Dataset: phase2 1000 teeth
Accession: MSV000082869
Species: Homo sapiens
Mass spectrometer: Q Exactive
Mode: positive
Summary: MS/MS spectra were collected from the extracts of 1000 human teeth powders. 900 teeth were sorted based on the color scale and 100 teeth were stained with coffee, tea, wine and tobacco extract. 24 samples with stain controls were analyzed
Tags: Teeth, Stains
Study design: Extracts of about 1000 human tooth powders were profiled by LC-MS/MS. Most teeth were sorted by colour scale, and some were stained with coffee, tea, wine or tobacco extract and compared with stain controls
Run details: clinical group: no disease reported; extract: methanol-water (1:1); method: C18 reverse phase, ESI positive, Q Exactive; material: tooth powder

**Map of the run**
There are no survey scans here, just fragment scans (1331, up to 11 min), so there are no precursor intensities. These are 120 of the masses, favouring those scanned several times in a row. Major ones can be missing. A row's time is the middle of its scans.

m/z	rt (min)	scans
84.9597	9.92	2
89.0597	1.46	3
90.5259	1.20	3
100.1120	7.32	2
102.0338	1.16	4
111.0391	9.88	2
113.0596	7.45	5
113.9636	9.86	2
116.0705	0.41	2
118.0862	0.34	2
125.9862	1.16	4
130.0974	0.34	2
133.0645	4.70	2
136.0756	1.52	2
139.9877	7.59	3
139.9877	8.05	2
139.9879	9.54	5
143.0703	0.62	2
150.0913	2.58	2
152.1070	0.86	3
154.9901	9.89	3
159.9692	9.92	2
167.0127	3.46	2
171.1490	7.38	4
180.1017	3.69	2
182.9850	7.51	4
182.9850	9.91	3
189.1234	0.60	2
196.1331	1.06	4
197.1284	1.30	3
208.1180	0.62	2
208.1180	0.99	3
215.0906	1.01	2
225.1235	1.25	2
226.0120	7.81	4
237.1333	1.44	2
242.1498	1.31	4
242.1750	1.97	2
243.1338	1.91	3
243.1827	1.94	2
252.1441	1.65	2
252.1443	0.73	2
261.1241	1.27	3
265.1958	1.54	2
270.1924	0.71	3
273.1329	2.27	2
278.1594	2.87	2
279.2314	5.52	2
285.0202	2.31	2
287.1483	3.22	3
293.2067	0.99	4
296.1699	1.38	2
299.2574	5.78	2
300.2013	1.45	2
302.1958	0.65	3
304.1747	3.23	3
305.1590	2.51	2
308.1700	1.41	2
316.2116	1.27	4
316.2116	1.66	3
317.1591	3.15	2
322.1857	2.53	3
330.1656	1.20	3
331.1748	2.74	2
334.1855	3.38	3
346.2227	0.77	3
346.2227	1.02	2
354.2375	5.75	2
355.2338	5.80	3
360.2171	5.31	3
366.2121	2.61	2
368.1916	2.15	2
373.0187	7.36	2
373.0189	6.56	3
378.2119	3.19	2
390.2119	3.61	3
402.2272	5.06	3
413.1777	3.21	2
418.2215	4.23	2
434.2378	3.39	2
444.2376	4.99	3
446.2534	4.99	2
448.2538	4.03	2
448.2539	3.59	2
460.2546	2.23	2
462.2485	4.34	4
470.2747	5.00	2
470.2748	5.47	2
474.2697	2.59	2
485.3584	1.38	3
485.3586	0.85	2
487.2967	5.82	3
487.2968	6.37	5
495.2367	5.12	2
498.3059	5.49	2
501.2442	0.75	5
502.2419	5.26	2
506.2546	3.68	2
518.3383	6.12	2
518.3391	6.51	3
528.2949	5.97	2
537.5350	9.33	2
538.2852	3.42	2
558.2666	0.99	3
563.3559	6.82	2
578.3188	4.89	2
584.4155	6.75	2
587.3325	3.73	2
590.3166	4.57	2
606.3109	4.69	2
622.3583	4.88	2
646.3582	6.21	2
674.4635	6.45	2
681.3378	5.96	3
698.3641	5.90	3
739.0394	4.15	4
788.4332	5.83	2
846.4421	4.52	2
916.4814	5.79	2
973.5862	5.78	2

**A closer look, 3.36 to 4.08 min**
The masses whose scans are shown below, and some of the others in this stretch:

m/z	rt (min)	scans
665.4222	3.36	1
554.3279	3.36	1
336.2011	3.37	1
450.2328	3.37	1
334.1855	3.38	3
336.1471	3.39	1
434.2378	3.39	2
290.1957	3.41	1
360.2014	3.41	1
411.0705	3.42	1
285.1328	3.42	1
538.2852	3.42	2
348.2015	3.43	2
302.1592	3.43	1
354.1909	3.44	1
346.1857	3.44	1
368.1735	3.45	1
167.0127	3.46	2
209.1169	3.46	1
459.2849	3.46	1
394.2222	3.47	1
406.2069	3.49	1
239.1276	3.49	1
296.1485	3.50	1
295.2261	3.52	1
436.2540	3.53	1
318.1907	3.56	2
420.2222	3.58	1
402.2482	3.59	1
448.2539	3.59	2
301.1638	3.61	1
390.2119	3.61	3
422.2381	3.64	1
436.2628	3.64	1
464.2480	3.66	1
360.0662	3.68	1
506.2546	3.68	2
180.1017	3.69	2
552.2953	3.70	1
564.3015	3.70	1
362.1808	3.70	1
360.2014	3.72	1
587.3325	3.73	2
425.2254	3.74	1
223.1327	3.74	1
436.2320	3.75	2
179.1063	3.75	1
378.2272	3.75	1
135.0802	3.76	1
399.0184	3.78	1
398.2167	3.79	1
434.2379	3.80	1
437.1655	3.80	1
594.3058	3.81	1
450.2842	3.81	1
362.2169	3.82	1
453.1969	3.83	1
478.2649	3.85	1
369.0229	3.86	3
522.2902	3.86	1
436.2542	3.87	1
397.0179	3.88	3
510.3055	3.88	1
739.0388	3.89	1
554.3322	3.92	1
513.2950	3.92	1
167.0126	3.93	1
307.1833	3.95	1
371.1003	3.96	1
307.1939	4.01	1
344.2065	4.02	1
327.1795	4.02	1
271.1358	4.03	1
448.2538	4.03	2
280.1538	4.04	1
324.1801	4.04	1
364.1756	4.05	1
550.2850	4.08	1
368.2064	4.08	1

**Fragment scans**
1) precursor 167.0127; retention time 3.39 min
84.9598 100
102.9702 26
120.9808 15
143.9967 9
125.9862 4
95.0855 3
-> Reads as inorganic or metal-containing ion. Confidence 0.80.

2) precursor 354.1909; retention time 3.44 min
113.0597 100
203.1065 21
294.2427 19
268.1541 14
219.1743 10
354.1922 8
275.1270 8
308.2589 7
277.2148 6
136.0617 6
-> C18H28NO6+; most likely C18H27NO6 as [M+H]+. No structure assigned. Confidence 0.82.
Fragment ions: 354.1922: precursor | 275.1270: C16H19O4+ | 268.1541: C14H22NO4+ loss of C4H6O2 | 219.1743: C15H23O+ | 203.1065: C13H15O2+ | 113.0597: C6H9O2+
Candidates for C18H27NO6 [M+H]+, with the chance of each: 38% C=C(C)C(=O)OCCN(CCOC(=O)C(=C)C)CCOC(=O)C(=C)C | 62% something else

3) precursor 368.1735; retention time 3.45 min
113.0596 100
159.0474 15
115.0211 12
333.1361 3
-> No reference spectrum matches. Ranked ion formulas (unconfirmed): C15H30NO7S+, score 0.82. Under C15H30NO7S+: assigned product ions: 159.0474 C7H11O2S+, 115.0211 C5H7OS+, 113.0596 C6H9O2+.

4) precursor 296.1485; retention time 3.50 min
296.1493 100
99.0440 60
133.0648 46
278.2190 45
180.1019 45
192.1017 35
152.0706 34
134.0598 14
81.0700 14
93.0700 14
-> Best ion formula, uncertain: C15H22NO5+. The call may need more than this one scan. Confidence 0.54.
Fragment ions: 296.1493: precursor | 192.1017: C11H14NO2+ | 180.1019: C10H14NO2+ | 152.0706: C8H10NO2+ | 134.0598: C8H8NO+ | 133.0648: C9H9O+ | 99.0440: C5H7O2+ | 93.0700: C7H9+ | 81.0700: C6H9+

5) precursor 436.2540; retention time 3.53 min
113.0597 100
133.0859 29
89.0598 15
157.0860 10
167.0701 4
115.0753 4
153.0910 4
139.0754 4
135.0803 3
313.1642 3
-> C20H38NO9+; most likely C20H34O9 as [M+NH4]+. No structure assigned. Confidence 0.90.
Fragment ions: 167.0701: C9H11O3+ | 157.0860: C8H13O3+ | 133.0859: C6H13O3+ | 113.0597: C6H9O2+ | 89.0598: C4H9O2+
Candidates for C20H34O9 [M+NH4]+, with the chance of each: 15% C=C(C)C(=O)OCCOCCOCCOCCOCCOCCOC(=O)C(=C)C | 85% something else

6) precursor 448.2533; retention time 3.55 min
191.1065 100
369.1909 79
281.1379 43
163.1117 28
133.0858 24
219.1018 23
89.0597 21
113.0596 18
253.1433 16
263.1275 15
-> C21H38NO9+; most likely C21H34O9 as [M+NH4]+. No structure assigned. Confidence 0.86.
Fragment ions: 369.1909: C19H29O7+ | 253.1433: C14H21O4+ | 219.1018: C13H15O3+ | 191.1065: C12H15O2+ | 163.1117: C11H15O+ | 133.0858: C6H13O3+ | 113.0596: C6H9O2+ | 89.0597: C4H9O2+

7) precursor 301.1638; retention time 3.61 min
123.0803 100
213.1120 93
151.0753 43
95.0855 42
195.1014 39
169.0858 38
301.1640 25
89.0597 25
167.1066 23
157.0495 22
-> Best ion formula, uncertain: C15H25O6+. This ion alone may not settle the call. Confidence 0.65.
Fragment ions: 301.1640: precursor | 213.1120: C11H17O4+ loss of C4H8O2 | 195.1014: C11H15O3+ | 169.0858: C9H13O3+ | 167.1066: C10H15O2+ | 157.0495: C7H9O4+ | 151.0753: C9H11O2+ | 123.0803: C8H11O+ | 95.0855: C7H11+ | 89.0597: C4H9O2+

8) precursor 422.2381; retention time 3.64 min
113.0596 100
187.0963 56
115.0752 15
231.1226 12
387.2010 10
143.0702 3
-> C19H36NO9+; most likely C19H32O9 as [M+NH4]+. No structure assigned. Confidence 0.78.
Fragment ions: 387.2010: C19H31O8+ loss of H2O + NH3 | 231.1226: C11H19O5+ | 187.0963: C9H15O4+ | 115.0752: C6H11O2+ | 113.0596: C6H9O2+

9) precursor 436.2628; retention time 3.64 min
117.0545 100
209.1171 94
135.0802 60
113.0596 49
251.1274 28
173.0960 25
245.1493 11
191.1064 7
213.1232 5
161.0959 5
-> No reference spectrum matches. Ranked ion formulas (unconfirmed): C23H38N3O3S+, score 0.36. Low-mass fragments fit 117.0545 C5H9O3+, 113.0596 C6H9O2+.

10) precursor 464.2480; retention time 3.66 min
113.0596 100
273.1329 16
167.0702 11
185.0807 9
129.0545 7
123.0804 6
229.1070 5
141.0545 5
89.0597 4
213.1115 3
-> C21H38NO10+; most likely C21H34O10 as [M+NH4]+. No structure assigned. Confidence 0.86.
Fragment ions: 273.1329: C13H21O6+ | 229.1070: C11H17O5+ | 185.0807: C9H13O4+ | 167.0702: C9H11O3+ | 141.0545: C7H9O3+ | 129.0545: C6H9O3+ | 123.0804: C8H11O+ | 113.0596: C6H9O2+

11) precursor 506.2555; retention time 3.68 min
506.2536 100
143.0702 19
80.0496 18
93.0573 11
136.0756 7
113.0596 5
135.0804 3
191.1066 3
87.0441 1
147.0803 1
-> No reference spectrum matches. Ranked ion formulas (unconfirmed): C27H40NO6S+, score 0.21. Low-mass fragments fit 143.0702 C7H11O3+, 136.0756 C8H10NO+, 135.0804 C9H11O+, 113.0596 C6H9O2+, 87.0441 C4H7O2+, 80.0496 C5H6N+. Often a marker: 136.0756 (tyrosine immonium); isomers are possible.

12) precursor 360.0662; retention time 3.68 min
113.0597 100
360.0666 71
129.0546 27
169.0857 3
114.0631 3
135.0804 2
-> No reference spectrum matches. Ranked ion formulas (unconfirmed): C12H14N3O10+, score 0.41. Low-mass fragments fit 129.0546 C6H9O3+, 113.0597 C6H9O2+.

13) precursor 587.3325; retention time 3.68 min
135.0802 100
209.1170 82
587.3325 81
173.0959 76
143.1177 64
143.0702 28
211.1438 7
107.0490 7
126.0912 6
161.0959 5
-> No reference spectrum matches. Ranked ion formulas (unconfirmed): C32H47N2O8+, score 0.33. Low-mass fragments fit 143.1177 C7H15N2O+, 143.0702 C7H11O3+, 135.0802 C9H11O+, 126.0912 C7H12NO+, 107.0490 C7H7O+.

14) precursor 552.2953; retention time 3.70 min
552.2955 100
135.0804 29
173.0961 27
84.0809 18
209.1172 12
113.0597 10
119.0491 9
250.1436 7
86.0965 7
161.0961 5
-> C32H42NO7+; most likely C32H41NO7 as [M+H]+. No structure assigned. Confidence 0.88.
Fragment ions: 552.2955: precursor | 250.1436: C14H20NO3+ | 209.1172: C12H17O3+ | 173.0961: C12H13O+ | 161.0961: C11H13O+ | 135.0804: C9H11O+ | 119.0491: C8H7O+ | 113.0597: C6H9O2+ | 86.0965: C5H12N+ | 84.0809: C5H10N+

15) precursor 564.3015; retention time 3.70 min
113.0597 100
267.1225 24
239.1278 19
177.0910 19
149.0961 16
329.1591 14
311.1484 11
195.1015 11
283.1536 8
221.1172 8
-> Best ion formula, uncertain: C26H46NO12+. Confidence 0.82.
Fragment ions: 329.1591: C16H25O7+ | 311.1484: C16H23O6+ | 283.1536: C15H23O5+ | 267.1225: C14H19O5+ | 239.1278: C13H19O4+ | 221.1172: C13H17O3+ | 195.1015: C11H15O3+ | 177.0910: C11H13O2+ | 149.0961: C10H13O+ | 113.0597: C6H9O2+

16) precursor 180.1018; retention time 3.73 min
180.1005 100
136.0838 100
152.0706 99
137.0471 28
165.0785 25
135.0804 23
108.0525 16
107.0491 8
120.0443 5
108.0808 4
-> C10H14NO2+; most likely C10H13NO2 as [M+H]+. No structure assigned. Confidence 0.92. Class: Benzene and substituted derivatives.
Fragment ions: 180.1005: precursor | 165.0785: C9H11NO2+• | 152.0706: C8H10NO2+ loss of C2H4 | 137.0471: C7H7NO2+• | 135.0804: C9H11O+ loss of CH3NO | 120.0443: C7H6NO+ loss of C3H8O | 107.0491: C7H7O+ loss of C3H7NO
Candidates for C10H13NO2 [M+H]+, with the chance of each: 54% ethyl 4-(methylamino)benzoate, CCOC(=O)c1ccc(NC)cc1 | 46% something else

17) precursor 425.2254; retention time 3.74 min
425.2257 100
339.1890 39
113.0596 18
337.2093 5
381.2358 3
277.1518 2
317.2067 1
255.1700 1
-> C19H34N2NaO7+; most likely C19H34N2O7 as [M+Na]+. No structure assigned. Confidence 0.88. Class: Carboxylic acids and derivatives.
Fragment ions: 425.2257: precursor | 381.2358: C18H34N2NaO5+ loss of CO2 | 339.1890: C15H28N2NaO5+ loss of C4H6O2 | 337.2093: C16H30N2NaO4+ loss of C3H4O3 | 277.1518: C13H22N2NaO3+ | 113.0596: C6H9O2+
Candidates for C19H34N2O7 [M+Na]+, with the chance of each: 11% C=C(C)C(=O)OCCOC(=O)NCC(C)(C)CC(C)CCNC(=O)OCCO | 9% C=C(C)C(=O)OCCOC(=O)NCCC(C)CC(C)(C)CNC(=O)OCCO | 7% C=C(C)C(=O)OCCOC(=O)NCC(C)CC(C)(C)CCNC(=O)OCCO (in silico) | 6% C=C(C)C(=O)OCCOC(=O)NCCC(C)(C)CC(C)CNC(=O)OCCO (in silico) | 67% something else

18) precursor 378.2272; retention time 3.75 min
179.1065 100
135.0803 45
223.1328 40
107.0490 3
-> [M+NH4]+ of C21H28O5, probably CC(C)(c1ccc(OCCO)cc1)c1ccc(OCCOCCO)cc1. Confidence 0.81. Class: Benzene and substituted derivatives.
Fragment ions: 223.1328: C13H19O3+ (piece *C(C)(C)c1ccc(OCCOCCO)cc1) | 179.1065: C11H15O2+ (piece *C(C)(C)c1ccc(OCCO)cc1) | 135.0803: C9H11O+
Candidates for C21H28O5 [M+NH4]+, with the chance of each: 81% CC(C)(c1ccc(OCCO)cc1)c1ccc(OCCOCCO)cc1 | 19% something else

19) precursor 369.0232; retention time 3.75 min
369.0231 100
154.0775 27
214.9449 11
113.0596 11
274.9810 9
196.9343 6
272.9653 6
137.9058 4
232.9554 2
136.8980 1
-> Reads as inorganic or metal-containing ion. Confidence 0.80.

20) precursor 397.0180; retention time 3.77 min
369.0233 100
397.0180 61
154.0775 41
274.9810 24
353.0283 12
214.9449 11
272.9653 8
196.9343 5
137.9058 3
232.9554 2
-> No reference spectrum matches. Ranked ion formulas (unconfirmed): C19H14BrN2O3+, score 0.32. Mass differences fit CO to 369.0233, CO2 to 353.0283.

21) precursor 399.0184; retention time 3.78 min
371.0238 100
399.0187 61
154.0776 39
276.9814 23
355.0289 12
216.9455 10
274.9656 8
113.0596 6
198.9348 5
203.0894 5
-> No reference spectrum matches. Ranked ion formulas (unconfirmed): C15H16BrN2O6+, score 0.27. Mass differences fit CO to 371.0238, CO2 to 355.0289. Low-mass fragments fit 113.0596 C6H9O2+.

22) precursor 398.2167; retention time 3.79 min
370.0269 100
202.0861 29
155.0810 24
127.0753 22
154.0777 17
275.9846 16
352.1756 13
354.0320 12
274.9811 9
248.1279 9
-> Ion formula C20H32NO7+; adduct and structure open. A better scan would help confirm this.

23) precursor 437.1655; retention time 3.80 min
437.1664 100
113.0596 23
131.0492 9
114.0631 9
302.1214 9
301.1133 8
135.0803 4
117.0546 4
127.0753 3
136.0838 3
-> [2M+H]+ of C9H14O6; best candidate, uncertain: triacetin, CC(=O)OCC(COC(C)=O)OC(C)=O. This ion alone may not settle the call. Confidence 0.66.
Fragment ions: 437.1664: precursor | 301.1133: C10H21O10+ | 135.0803: C9H11O+ | 131.0492: C9H7O+ | 127.0753: C7H11O2+ | 117.0546: C5H9O3+ | 113.0596: C6H9O2+

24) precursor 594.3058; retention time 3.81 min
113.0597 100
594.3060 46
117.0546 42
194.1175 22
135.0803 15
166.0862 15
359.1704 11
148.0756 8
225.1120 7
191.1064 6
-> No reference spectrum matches. Ranked ion formulas (unconfirmed): C34H44NO8+, score 0.56. Under C34H44NO8+: assigned ions: 359.1704 C17H27O8+, 225.1120 C12H17O4+, 194.1175 C11H16NO2+, 191.1064 C12H15O2+, 166.0862 C9H12NO2+, 148.0756 C9H10NO+, 135.0803 C9H11O+, 117.0546 C5H9O3+, 113.0597 C6H9O2+.

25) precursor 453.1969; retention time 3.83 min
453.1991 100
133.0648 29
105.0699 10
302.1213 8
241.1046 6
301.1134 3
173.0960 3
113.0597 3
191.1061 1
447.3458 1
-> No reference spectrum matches. Ranked ion formulas (unconfirmed): C20H29N4O8+, score 0.16. Low-mass fragments fit 113.0597 C6H9O2+, 105.0699 C8H9+.

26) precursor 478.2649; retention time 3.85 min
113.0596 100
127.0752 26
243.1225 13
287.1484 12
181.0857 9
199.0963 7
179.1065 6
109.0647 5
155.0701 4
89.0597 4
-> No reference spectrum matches. Ranked ion formulas (unconfirmed): C22H40NO10+, score 0.83; C23H44NO5S2+, score 0.12. If right, neutral C22H36O10, [M+NH4]+. Under C22H40NO10+: fragment formulas: 287.1484 C14H23O6+, 243.1225 C12H19O5+, 199.0963 C10H15O4+, 181.0857 C10H13O3+, 179.1065 C11H15O2+, 155.0701 C8H11O3+, 127.0752 C7H11O2+, 113.0596 C6H9O2+, 109.0647 C7H9O+.

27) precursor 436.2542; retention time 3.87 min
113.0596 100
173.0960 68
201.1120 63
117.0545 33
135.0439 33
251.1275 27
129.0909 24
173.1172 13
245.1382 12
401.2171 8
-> C20H38NO9+; most likely C20H34O9 as [M+NH4]+. No structure assigned. A better scan would help confirm this. Confidence 0.83.
Fragment ions: 401.2171: C20H33O8+ loss of H2O + NH3 | 245.1382: C12H21O5+ | 201.1120: C10H17O4+ | 173.1172: C9H17O3+ | 173.0960: C12H13O+ | 135.0439: C8H7O2+ | 129.0909: C7H13O2+ | 117.0545: C5H9O3+ | 113.0596: C6H9O2+
Candidates for C20H34O9 [M+NH4]+, with the chance of each: 12% C=C(C)C(=O)OCCOCCOCCOCCOCCOCCOC(=O)C(=C)C | 88% something else

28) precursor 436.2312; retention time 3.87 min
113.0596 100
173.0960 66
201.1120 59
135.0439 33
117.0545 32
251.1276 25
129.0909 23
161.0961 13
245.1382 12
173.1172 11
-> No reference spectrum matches. Ranked ion formulas (unconfirmed): C23H34NO7+, score 0.32. Low-mass fragments fit 173.1172 C9H17O3+, 129.0909 C7H13O2+, 117.0545 C5H9O3+, 113.0596 C6H9O2+.

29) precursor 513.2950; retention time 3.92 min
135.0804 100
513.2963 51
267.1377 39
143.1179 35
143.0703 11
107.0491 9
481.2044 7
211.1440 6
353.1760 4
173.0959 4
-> C29H41N2O6+; most likely C29H40N2O6 as [M+H]+. No structure assigned. Confidence 0.76. Class: Benzene and substituted derivatives.
Fragment ions: 513.2963: precursor | 267.1377: C18H19O2+ | 211.1440: C11H19N2O2+ | 143.1179: C7H15N2O+ | 143.0703: C7H11O3+ | 135.0804: C9H11O+ | 107.0491: C7H7O+

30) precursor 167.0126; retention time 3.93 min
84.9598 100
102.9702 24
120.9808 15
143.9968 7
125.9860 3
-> Reads as inorganic or metal-containing ion. Confidence 0.80.

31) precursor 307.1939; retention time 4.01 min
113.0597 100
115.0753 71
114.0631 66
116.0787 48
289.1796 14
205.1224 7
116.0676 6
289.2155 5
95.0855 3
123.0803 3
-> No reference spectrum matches. No confident formula. Low-mass fragments fit 115.0753 C6H11O2+.

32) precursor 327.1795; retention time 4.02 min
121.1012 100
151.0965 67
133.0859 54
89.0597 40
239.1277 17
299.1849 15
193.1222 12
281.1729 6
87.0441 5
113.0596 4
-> Best ion formula, uncertain: C17H27O6+. Confidence 0.89.
Fragment ions: 299.1849: C16H27O5+ loss of CO | 239.1277: C13H19O4+ loss of C4H8O2 | 193.1222: C12H17O2+ | 151.0965: C6H15O4+ | 133.0859: C6H13O3+ | 121.1012: C9H13+ | 113.0596: C6H9O2+ | 89.0597: C4H9O2+ | 87.0441: C4H7O2+

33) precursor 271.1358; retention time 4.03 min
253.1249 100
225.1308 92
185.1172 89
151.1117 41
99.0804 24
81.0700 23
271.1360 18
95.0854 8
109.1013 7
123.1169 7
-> C14H23O3S+; most likely C14H22O3S as [M+H]+. No structure assigned. Confidence 0.74.
Fragment ions: 271.1360: precursor | 253.1249: C14H21O2S+ loss of H2O | 225.1308: C13H21OS+ loss of CH2O2 | 185.1172: C10H17O3+ loss of C4H6S | 151.1117: C10H15O+ | 123.1169: C9H15+ | 109.1013: C8H13+ | 99.0804: C6H11O+ | 95.0854: C7H11+ | 81.0700: C6H9+

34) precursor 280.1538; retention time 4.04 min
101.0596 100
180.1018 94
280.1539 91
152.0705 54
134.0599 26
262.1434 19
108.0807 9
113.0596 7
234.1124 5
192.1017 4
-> Ion formula C15H22NO4+; adduct and structure open. Confidence 0.99. Class: Benzene and substituted derivatives.
Fragment ions: 280.1539: precursor | 262.1434: C15H20NO3+ loss of H2O | 234.1124: C13H16NO3+ loss of C2H6O | 192.1017: C11H14NO2+ loss of C4H8O2 | 180.1018: C10H14NO2+ | 152.0705: C8H10NO2+ | 134.0599: C8H8NO+ | 113.0596: C6H9O2+ | 108.0807: C7H10N+ | 101.0596: C5H9O2+

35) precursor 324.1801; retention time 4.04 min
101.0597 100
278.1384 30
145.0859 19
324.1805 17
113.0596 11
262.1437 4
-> Ion formula C17H26NO5+; adduct and structure open. Confidence 0.99.
Fragment ions: 324.1805: precursor | 278.1384: C15H20NO4+ loss of C2H6O | 262.1437: C15H20NO3+ loss of C2H6O2 | 145.0859: C7H13O3+ | 113.0596: C6H9O2+ | 101.0597: C5H9O2+

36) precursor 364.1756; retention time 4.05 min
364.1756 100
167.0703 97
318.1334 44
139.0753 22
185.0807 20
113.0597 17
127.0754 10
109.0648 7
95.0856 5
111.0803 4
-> C19H26NO6+; most likely C19H25NO6 as [M+H]+. No structure assigned. Confidence 0.75. Class: Benzene and substituted derivatives.
Fragment ions: 364.1756: precursor | 318.1334: C17H20NO5+ loss of C2H6O | 185.0807: C9H13O4+ | 167.0703: C9H11O3+ | 139.0753: C8H11O2+ | 127.0754: C7H11O2+ | 113.0597: C6H9O2+ | 111.0803: C7H11O+ | 109.0648: C7H9O+ | 95.0856: C7H11+

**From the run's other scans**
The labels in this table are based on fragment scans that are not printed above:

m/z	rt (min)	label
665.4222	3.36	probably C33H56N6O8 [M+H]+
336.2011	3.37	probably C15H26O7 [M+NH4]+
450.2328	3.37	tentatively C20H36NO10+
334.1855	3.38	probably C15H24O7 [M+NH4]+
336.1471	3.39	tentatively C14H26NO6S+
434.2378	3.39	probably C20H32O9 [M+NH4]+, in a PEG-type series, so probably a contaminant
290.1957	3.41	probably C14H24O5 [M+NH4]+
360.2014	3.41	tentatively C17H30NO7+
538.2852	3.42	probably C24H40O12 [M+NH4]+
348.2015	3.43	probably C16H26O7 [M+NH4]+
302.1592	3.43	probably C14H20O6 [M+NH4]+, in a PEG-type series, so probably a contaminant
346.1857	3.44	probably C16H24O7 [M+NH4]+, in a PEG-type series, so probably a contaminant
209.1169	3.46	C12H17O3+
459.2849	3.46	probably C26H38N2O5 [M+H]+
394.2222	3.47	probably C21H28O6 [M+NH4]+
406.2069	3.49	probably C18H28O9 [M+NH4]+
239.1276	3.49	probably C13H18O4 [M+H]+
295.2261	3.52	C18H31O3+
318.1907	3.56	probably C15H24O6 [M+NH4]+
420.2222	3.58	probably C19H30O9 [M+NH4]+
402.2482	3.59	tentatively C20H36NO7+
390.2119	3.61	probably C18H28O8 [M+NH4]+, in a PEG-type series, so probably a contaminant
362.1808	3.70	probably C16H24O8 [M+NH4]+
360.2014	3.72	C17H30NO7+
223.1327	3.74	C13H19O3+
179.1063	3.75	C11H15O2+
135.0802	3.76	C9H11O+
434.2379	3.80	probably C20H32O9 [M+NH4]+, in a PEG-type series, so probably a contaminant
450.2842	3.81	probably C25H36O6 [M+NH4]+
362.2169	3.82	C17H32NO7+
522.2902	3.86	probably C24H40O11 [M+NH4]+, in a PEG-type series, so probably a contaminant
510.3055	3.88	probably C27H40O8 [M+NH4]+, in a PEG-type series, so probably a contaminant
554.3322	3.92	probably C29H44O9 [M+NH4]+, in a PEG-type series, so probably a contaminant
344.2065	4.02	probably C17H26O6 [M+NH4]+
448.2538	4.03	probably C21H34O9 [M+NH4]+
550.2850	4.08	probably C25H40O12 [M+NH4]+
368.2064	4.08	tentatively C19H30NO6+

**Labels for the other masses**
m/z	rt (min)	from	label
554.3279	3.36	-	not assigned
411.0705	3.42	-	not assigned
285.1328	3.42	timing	probably [M+H]+ of the molecule that gives 302.1592 (C14H20O6), in a PEG-type series, so probably a contaminant
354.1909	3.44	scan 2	probably C18H27NO6 [M+H]+
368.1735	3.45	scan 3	not assigned
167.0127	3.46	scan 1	probably an inorganic or metal-containing ion
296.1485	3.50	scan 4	tentatively C15H22NO5+
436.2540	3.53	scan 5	probably C20H34O9 [M+NH4]+
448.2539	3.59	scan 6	probably C21H34O9 [M+NH4]+
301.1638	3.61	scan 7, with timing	probably [M+H]+ of the molecule that gives 318.1907 (C15H24O6)
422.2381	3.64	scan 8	probably C19H32O9 [M+NH4]+
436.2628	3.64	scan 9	not assigned
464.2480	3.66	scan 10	probably C21H34O10 [M+NH4]+
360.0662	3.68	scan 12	not assigned
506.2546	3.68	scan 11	not assigned
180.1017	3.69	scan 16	probably C10H13NO2 [M+H]+
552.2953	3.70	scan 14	probably C32H41NO7 [M+H]+
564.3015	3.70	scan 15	tentatively C26H46NO12+
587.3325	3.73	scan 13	not assigned
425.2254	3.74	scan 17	probably C19H34N2O7 [M+Na]+
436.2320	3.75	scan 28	not assigned
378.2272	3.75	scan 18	likely CC(C)(c1ccc(OCCO)cc1)c1ccc(OCCOCCO)cc1, C21H28O5 [M+NH4]+, usually a lab contaminant
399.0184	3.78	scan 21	not assigned
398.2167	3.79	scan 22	probably C20H32NO7+
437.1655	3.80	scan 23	tentatively triacetin, C9H14O6 [2M+H]+
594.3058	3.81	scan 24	not assigned
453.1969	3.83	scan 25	not assigned
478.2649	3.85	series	probably a PEG-type polymer or detergent, one of a series 44.026 Da apart in neutral mass
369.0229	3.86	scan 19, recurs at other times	probably an inorganic or metal-containing ion (perhaps background, or a peak's tail)
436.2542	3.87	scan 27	probably C20H34O9 [M+NH4]+
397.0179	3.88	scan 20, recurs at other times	not assigned (perhaps background, or a peak's tail)
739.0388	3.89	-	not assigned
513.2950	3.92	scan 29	probably C29H40N2O6 [M+H]+
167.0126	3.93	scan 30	probably an inorganic or metal-containing ion
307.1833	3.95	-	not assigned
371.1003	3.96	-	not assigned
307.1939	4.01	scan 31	not assigned
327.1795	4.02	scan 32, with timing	probably [M+H]+ of the molecule that gives 344.2065 (C17H26O6)
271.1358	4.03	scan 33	probably C14H22O3S [M+H]+
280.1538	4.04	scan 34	C15H22NO4+
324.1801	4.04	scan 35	C17H26NO5+
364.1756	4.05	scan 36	probably C19H25NO6 [M+H]+

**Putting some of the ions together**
- At 3.43 min, 2 masses probably come from one molecule, C14H20O6, in a PEG-type series, so probably a contaminant: 302.1592 [M+NH4]+ and 285.1328 [M+H]+.
- At 3.56 min, 2 masses probably come from one molecule, C15H24O6: 318.1907 [M+NH4]+ and 301.1638 [M+H]+.
- At 4.02 min, 2 masses probably come from one molecule, C17H26O6: 344.2065 [M+NH4]+ and 327.1795 [M+H]+.